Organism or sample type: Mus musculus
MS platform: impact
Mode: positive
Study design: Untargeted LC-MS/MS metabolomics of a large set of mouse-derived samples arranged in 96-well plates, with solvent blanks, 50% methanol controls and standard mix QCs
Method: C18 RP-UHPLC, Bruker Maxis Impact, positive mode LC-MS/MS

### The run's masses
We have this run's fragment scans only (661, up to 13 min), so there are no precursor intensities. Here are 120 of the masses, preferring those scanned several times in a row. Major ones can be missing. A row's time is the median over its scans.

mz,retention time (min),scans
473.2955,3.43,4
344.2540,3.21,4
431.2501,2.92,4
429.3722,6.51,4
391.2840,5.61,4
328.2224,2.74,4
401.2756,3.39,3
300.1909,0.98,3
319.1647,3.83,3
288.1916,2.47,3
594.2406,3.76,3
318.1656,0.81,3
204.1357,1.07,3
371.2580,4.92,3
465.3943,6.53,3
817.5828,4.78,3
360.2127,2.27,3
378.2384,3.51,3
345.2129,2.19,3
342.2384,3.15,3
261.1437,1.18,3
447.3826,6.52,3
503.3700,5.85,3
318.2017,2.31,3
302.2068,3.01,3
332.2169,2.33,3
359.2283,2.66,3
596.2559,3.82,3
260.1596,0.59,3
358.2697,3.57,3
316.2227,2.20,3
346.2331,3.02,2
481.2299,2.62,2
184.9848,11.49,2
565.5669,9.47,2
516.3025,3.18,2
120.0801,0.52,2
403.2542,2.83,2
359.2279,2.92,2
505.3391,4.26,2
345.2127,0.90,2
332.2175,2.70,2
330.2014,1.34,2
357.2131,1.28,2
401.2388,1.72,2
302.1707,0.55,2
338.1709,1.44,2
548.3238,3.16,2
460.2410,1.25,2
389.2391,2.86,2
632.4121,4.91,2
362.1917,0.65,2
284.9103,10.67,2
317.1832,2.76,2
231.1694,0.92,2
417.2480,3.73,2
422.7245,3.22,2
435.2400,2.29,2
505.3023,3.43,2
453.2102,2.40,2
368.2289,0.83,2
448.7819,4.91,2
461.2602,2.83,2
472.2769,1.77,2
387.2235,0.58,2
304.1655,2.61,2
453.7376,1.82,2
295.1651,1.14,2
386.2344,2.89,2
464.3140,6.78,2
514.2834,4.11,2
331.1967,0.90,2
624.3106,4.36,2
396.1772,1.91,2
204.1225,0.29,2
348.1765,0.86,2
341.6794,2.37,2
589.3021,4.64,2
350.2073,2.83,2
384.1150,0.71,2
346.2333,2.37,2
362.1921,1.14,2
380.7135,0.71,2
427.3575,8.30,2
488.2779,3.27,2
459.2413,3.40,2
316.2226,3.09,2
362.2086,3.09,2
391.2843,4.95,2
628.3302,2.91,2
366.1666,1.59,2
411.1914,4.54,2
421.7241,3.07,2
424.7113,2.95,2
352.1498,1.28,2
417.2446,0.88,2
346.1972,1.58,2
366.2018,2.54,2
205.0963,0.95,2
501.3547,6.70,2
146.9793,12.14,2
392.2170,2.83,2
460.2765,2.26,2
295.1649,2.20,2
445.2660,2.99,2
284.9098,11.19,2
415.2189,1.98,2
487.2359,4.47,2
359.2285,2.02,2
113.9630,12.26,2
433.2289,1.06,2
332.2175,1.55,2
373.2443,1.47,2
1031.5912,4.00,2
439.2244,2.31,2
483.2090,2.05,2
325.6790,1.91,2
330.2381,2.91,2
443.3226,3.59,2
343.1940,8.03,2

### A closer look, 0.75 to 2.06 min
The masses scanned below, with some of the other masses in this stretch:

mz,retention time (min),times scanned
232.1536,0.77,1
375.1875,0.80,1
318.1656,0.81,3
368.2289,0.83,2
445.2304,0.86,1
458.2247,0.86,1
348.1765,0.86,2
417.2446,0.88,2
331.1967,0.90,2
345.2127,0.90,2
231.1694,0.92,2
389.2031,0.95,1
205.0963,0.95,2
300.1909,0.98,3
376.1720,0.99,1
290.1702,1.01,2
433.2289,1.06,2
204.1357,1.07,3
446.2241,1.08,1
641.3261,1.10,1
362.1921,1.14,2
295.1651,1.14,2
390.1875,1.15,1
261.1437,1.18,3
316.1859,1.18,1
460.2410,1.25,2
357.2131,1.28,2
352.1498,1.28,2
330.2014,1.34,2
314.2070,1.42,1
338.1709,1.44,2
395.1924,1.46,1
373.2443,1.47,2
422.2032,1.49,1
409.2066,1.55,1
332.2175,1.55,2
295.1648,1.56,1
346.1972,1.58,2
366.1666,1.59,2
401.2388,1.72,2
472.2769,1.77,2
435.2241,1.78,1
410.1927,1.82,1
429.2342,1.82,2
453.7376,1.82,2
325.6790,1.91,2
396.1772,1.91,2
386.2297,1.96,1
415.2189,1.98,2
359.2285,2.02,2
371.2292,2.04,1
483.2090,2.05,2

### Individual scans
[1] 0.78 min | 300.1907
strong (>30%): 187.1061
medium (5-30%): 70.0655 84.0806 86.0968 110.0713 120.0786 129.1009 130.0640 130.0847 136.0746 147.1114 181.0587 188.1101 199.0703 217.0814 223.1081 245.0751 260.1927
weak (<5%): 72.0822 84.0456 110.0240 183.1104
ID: C14H26N3O4+; most likely C14H25N3O4 as [M+H]+. No structure assigned.
Structure candidates for C14H25N3O4 [M+H]+, most likely first: 0.06 Ile-Pro-Ala, CCC(C)C(N)C(=O)N1CCCC1C(=O)NC(C)C(=O)O; 0.04 Leu-Pro-Ala, CC(C)CC(N)C(=O)N1CCCC1C(=O)NC(C)C(=O)O; 0.90 not listed

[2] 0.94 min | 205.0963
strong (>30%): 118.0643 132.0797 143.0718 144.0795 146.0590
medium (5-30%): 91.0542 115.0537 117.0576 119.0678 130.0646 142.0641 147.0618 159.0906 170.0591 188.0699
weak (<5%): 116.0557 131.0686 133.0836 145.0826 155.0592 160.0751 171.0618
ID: Neutral formula C11H12N2O2 ([M+H]+); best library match Tryptophan, SMILES NC(Cc1c[nH]c2ccccc12)C(=O)O.

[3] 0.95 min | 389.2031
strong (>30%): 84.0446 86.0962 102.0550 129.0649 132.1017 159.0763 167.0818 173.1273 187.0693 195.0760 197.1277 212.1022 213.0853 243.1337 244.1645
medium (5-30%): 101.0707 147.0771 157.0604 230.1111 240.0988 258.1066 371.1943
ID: C16H29N4O7+; most likely C16H28N4O7 as [M+H]+. No structure assigned.
Structure candidates for C16H28N4O7 [M+H]+, most likely first: 0.08 Glu-Gln-Leu, CC(C)CC(NC(=O)C(CCC(N)=O)NC(=O)C(N)CCC(=O)O)C(=O)O; 0.03 Glu-Gln-Ile, CCC(C)C(NC(=O)C(CCC(N)=O)NC(=O)C(N)CCC(=O)O)C(=O)O; 0.03 Gln-Glu-Ile, CCC(C)C(NC(=O)C(CCC(=O)O)NC(=O)C(N)CCC(N)=O)C(=O)O; 0.86 not listed

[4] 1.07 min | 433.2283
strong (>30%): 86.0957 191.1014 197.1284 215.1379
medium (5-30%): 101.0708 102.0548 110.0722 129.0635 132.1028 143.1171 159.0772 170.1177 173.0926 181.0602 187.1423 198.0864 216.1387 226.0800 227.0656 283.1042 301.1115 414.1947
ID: C18H33N4O8+; most likely C18H32N4O8 as [M+H]+. No structure assigned.

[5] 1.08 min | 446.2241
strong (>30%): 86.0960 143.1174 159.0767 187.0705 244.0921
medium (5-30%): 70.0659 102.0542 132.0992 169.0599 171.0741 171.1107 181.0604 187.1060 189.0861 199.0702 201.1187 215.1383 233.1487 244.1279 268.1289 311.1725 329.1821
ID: Ion formula probably C18H32N5O8+.

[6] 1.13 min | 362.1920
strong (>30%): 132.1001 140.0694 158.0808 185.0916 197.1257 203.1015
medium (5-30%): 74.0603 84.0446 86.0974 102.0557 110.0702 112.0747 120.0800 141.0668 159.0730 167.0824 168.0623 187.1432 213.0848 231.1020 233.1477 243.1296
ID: C15H28N3O7+; most likely C15H27N3O7 as [M+H]+. No structure assigned.
Structure candidates for C15H27N3O7 [M+H]+, most likely first: 0.16 Thr-Glu-Leu, CC(C)CC(NC(=O)C(CCC(=O)O)NC(=O)C(N)C(C)O)C(=O)O; 0.14 Thr-Glu-Ile, CCC(C)C(NC(=O)C(CCC(=O)O)NC(=O)C(N)C(C)O)C(=O)O; 0.70 not listed

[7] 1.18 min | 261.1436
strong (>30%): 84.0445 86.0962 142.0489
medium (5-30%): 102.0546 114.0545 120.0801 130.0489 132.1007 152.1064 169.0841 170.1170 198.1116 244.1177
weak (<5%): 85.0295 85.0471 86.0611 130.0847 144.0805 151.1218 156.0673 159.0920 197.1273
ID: gamma-Glutamylleucine, CC(C)CC(NC(=O)CCC(N)C(=O)O)C(=O)O or a close isomer (C11H20N2O5, [M+H]+).
Structure candidates for C11H20N2O5 [M+H]+, most likely first: 0.47 gamma-Glutamylleucine, CC(C)CC(NC(=O)CCC(N)C(=O)O)C(=O)O; 0.05 gamma-Glu-Ile, CCC(C)C(NC(=O)CCC(N)C(=O)O)C(=O)O; 0.04 CC(C)CC(NC(CCC(N)=O)C(=O)O)C(=O)O; 0.03 Glu-Leu, CC(C)CC(NC(=O)C(N)CCC(=O)O)C(=O)O; 0.41 not listed

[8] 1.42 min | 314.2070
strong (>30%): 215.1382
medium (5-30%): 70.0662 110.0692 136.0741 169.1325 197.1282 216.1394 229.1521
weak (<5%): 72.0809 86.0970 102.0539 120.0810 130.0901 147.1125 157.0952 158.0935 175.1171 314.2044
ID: C15H28N3O4+; most likely C15H27N3O4 as [M+H]+. No structure assigned.
Structure candidates for C15H27N3O4 [M+H]+, most likely first: 0.22 Val-Pro-Val, CC(C)C(N)C(=O)N1CCCC1C(=O)NC(C(=O)O)C(C)C; 0.06 Pro-Val-Val, CC(C)C(NC(=O)C(NC(=O)C1CCCN1)C(C)C)C(=O)O; 0.72 not listed

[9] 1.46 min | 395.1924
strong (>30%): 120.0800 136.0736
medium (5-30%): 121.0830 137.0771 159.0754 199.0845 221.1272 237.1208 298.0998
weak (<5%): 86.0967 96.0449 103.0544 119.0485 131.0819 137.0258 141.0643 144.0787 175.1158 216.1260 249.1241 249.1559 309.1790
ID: C18H27N4O6+; most likely C18H26N4O6 as [M+H]+. No structure assigned.
Structure candidates for C18H26N4O6 [M+H]+, most likely first: 0.20 CC(NC(=O)C(Cc1ccccc1)NC(=O)C(NC(=O)CN)C(C)O)C(=O)O (in silico); 0.80 not listed

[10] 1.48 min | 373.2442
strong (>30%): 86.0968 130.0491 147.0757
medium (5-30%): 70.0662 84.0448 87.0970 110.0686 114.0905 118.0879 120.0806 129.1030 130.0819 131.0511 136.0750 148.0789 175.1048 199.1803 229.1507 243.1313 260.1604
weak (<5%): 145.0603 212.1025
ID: Composition C17H33N4O5+; not identified further. This ion alone may not settle the call.

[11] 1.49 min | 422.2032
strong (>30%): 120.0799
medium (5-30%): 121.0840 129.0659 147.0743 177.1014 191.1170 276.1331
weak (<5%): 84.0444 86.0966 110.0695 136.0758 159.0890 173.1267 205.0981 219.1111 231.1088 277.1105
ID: C19H28N5O6+; most likely C19H27N5O6 as [M+H]+. No structure assigned.

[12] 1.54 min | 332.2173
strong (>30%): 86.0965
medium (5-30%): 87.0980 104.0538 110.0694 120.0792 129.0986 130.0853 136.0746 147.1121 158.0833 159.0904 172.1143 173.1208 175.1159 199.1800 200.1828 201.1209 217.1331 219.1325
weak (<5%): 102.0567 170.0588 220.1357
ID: C15H30N3O5+; most likely C15H29N3O5 as [M+H]+. No structure assigned.

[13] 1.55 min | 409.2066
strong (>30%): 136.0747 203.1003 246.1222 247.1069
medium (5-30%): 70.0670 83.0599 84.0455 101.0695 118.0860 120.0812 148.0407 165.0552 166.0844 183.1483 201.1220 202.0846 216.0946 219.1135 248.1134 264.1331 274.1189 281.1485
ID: Small ions: 118.0860 C5H12NO2+, 83.0599 C4H7N2+. No formula scored well. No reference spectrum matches.

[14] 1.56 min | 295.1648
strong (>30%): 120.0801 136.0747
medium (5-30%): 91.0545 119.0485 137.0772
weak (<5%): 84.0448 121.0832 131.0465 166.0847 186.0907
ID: Level 2: H-Tyr-Leu-OH | C15H22N2O4 | [M+H]+ | CC(C)CC(NC(=O)C(N)Cc1ccc(O)cc1)C(=O)O A positional isomer or stereoisomer could give the same spectrum.

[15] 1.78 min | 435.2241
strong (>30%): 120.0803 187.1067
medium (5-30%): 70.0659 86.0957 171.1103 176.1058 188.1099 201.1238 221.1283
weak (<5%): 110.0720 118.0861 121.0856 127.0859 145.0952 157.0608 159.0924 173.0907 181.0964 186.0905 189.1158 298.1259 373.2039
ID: C21H31N4O6+; most likely C21H30N4O6 as [M+H]+. No structure assigned.
Structure candidates for C21H30N4O6 [M+H]+, most likely first: 0.21 CC(NC(=O)C1CCCN1C(=O)C(NC(=O)C(N)Cc1ccccc1)C(C)O)C(=O)O (in silico); 0.79 not listed

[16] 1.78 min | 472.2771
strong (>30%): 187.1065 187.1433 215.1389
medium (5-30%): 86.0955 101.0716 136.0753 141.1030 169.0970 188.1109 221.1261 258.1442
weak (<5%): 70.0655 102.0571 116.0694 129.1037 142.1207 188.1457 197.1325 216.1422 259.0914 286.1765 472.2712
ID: C21H38N5O7+; most likely C21H37N5O7 as [M+H]+. No structure assigned.
Structure candidates for C21H37N5O7 [M+H]+, most likely first: 0.17 CC(C)CC(NC(=O)C(N)C(C)O)C(=O)NC(C)C(=O)N1CCCC1C(=O)NC(C)C(=O)O (in silico); 0.83 not listed

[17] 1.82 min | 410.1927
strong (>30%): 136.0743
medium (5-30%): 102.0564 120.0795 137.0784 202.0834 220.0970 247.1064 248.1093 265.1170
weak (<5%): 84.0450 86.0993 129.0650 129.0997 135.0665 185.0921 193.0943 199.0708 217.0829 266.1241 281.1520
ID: Tentatively Tyr-Glu-Val, CC(C)C(NC(=O)C(CCC(=O)O)NC(=O)C(N)Cc1ccc(O)cc1)C(=O)O or a related isomer (C19H27N3O7, [M+H]+).
Structure candidates for C19H27N3O7 [M+H]+, most likely first: 0.09 Tyr-Glu-Val, CC(C)C(NC(=O)C(CCC(=O)O)NC(=O)C(N)Cc1ccc(O)cc1)C(=O)O; 0.04 Glu-Tyr-Val, CC(C)C(NC(=O)C(Cc1ccc(O)cc1)NC(=O)C(N)CCC(=O)O)C(=O)O; 0.87 not listed

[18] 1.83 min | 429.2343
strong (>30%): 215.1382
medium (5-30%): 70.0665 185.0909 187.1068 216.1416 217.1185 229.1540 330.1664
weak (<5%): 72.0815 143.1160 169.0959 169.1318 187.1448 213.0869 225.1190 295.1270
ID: C19H33N4O7+; most likely C19H32N4O7 as [M+H]+. No structure assigned.
Structure candidates for C19H32N4O7 [M+H]+, most likely first: 0.16 CC(C)C(N)C(=O)NC(CC(=O)O)C(=O)N1CCCC1C(=O)NC(C(=O)O)C(C)C (in silico); 0.84 not listed

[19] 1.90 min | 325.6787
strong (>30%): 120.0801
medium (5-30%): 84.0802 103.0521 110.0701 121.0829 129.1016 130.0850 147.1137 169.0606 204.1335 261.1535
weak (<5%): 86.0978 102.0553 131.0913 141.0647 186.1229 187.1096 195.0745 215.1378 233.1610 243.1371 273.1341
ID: Small ions: 110.0701 C5H8N3+, 84.0802 C5H10N+. No formula scored well. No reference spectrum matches.

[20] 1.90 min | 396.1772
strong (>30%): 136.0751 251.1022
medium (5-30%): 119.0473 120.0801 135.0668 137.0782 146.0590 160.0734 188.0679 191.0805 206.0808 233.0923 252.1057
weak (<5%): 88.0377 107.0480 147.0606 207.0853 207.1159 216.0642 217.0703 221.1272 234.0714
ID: Tentatively Asp-Tyr-Val, CC(C)C(NC(=O)C(Cc1ccc(O)cc1)NC(=O)C(N)CC(=O)O)C(=O)O or a related isomer (C18H25N3O7, [M+H]+).

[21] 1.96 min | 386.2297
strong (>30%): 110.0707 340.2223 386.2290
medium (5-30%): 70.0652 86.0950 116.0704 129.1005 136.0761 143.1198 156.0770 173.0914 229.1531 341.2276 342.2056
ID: Neutral losses: CH2O2 to 340.2223. Small ions: 116.0704 C5H10NO2+, 110.0707 C5H8N3+, 70.0652 C4H8N+. Commonly read as 110.0707 (histidine immonium), though other structures fit. Formula candidates: C18H32N3O6+ 0.15. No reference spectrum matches.

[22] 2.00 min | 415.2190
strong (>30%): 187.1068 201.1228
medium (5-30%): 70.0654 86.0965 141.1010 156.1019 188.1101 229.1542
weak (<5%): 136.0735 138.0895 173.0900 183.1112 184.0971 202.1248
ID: C18H31N4O7+; most likely C18H30N4O7 as [M+H]+. No structure assigned.
Structure candidates for C18H30N4O7 [M+H]+, most likely first: 0.08 CCC(C)C(NC(=O)C(N)CC(=O)O)C(=O)N1CCCC1C(=O)NC(C)C(=O)O (in silico); 0.04 CC(C)CC(NC(=O)C(N)CC(=O)O)C(=O)N1CCCC1C(=O)NC(C)C(=O)O (in silico); 0.88 not listed

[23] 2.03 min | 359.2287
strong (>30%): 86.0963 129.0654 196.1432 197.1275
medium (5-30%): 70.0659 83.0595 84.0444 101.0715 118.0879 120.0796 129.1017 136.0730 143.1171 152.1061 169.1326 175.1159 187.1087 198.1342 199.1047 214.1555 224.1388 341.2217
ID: C16H31N4O5+; most likely C16H30N4O5 as [M+H]+. No structure assigned.

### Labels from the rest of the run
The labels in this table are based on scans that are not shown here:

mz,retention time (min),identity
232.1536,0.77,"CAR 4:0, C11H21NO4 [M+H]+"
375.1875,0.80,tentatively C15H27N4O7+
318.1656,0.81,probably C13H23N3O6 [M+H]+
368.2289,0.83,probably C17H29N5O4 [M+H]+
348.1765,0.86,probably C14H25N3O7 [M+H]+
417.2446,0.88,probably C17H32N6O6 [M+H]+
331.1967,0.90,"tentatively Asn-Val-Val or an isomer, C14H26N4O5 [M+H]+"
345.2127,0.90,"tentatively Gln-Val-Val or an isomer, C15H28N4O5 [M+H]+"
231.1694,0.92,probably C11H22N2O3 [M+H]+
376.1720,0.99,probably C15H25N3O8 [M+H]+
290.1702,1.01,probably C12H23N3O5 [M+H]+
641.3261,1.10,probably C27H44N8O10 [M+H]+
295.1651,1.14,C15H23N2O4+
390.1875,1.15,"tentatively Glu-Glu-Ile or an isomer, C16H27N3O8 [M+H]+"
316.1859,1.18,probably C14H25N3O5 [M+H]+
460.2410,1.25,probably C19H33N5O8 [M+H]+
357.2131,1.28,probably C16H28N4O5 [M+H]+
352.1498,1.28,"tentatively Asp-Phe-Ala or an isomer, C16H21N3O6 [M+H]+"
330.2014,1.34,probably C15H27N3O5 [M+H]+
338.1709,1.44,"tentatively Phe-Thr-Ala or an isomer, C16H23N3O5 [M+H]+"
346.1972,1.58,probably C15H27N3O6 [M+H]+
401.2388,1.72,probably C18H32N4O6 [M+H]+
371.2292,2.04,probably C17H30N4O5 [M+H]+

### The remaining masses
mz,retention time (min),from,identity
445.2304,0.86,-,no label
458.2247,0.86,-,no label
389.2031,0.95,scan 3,probably C16H28N4O7 [M+H]+
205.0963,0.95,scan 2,"putatively Tryptophan, C11H12N2O2 [M+H]+"
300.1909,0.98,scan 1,probably C14H25N3O4 [M+H]+
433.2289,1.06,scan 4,probably C18H32N4O8 [M+H]+
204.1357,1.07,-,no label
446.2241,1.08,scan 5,tentatively C18H32N5O8+
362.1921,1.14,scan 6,probably C15H27N3O7 [M+H]+
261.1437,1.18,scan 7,"gamma-Glutamylleucine or an isomer, C11H20N2O5 [M+H]+"
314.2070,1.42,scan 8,probably C15H27N3O4 [M+H]+
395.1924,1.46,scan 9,probably C18H26N4O6 [M+H]+
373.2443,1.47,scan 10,probably C17H33N4O5+
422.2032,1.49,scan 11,probably C19H27N5O6 [M+H]+
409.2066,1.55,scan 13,no label
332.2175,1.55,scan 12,probably C15H29N3O5 [M+H]+
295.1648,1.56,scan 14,"putatively H-Tyr-Leu-OH or an isomer, C15H22N2O4 [M+H]+"
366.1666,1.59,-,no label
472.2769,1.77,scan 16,probably C21H37N5O7 [M+H]+
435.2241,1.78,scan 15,probably C21H30N4O6 [M+H]+
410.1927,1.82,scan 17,"tentatively Tyr-Glu-Val or an isomer, C19H27N3O7 [M+H]+"
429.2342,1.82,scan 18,probably C19H32N4O7 [M+H]+
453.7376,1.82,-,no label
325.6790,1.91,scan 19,no label
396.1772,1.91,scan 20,"tentatively Asp-Tyr-Val or an isomer, C18H25N3O7 [M+H]+"
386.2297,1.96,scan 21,no label
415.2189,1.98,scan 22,probably C18H30N4O7 [M+H]+
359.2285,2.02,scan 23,probably C16H30N4O5 [M+H]+
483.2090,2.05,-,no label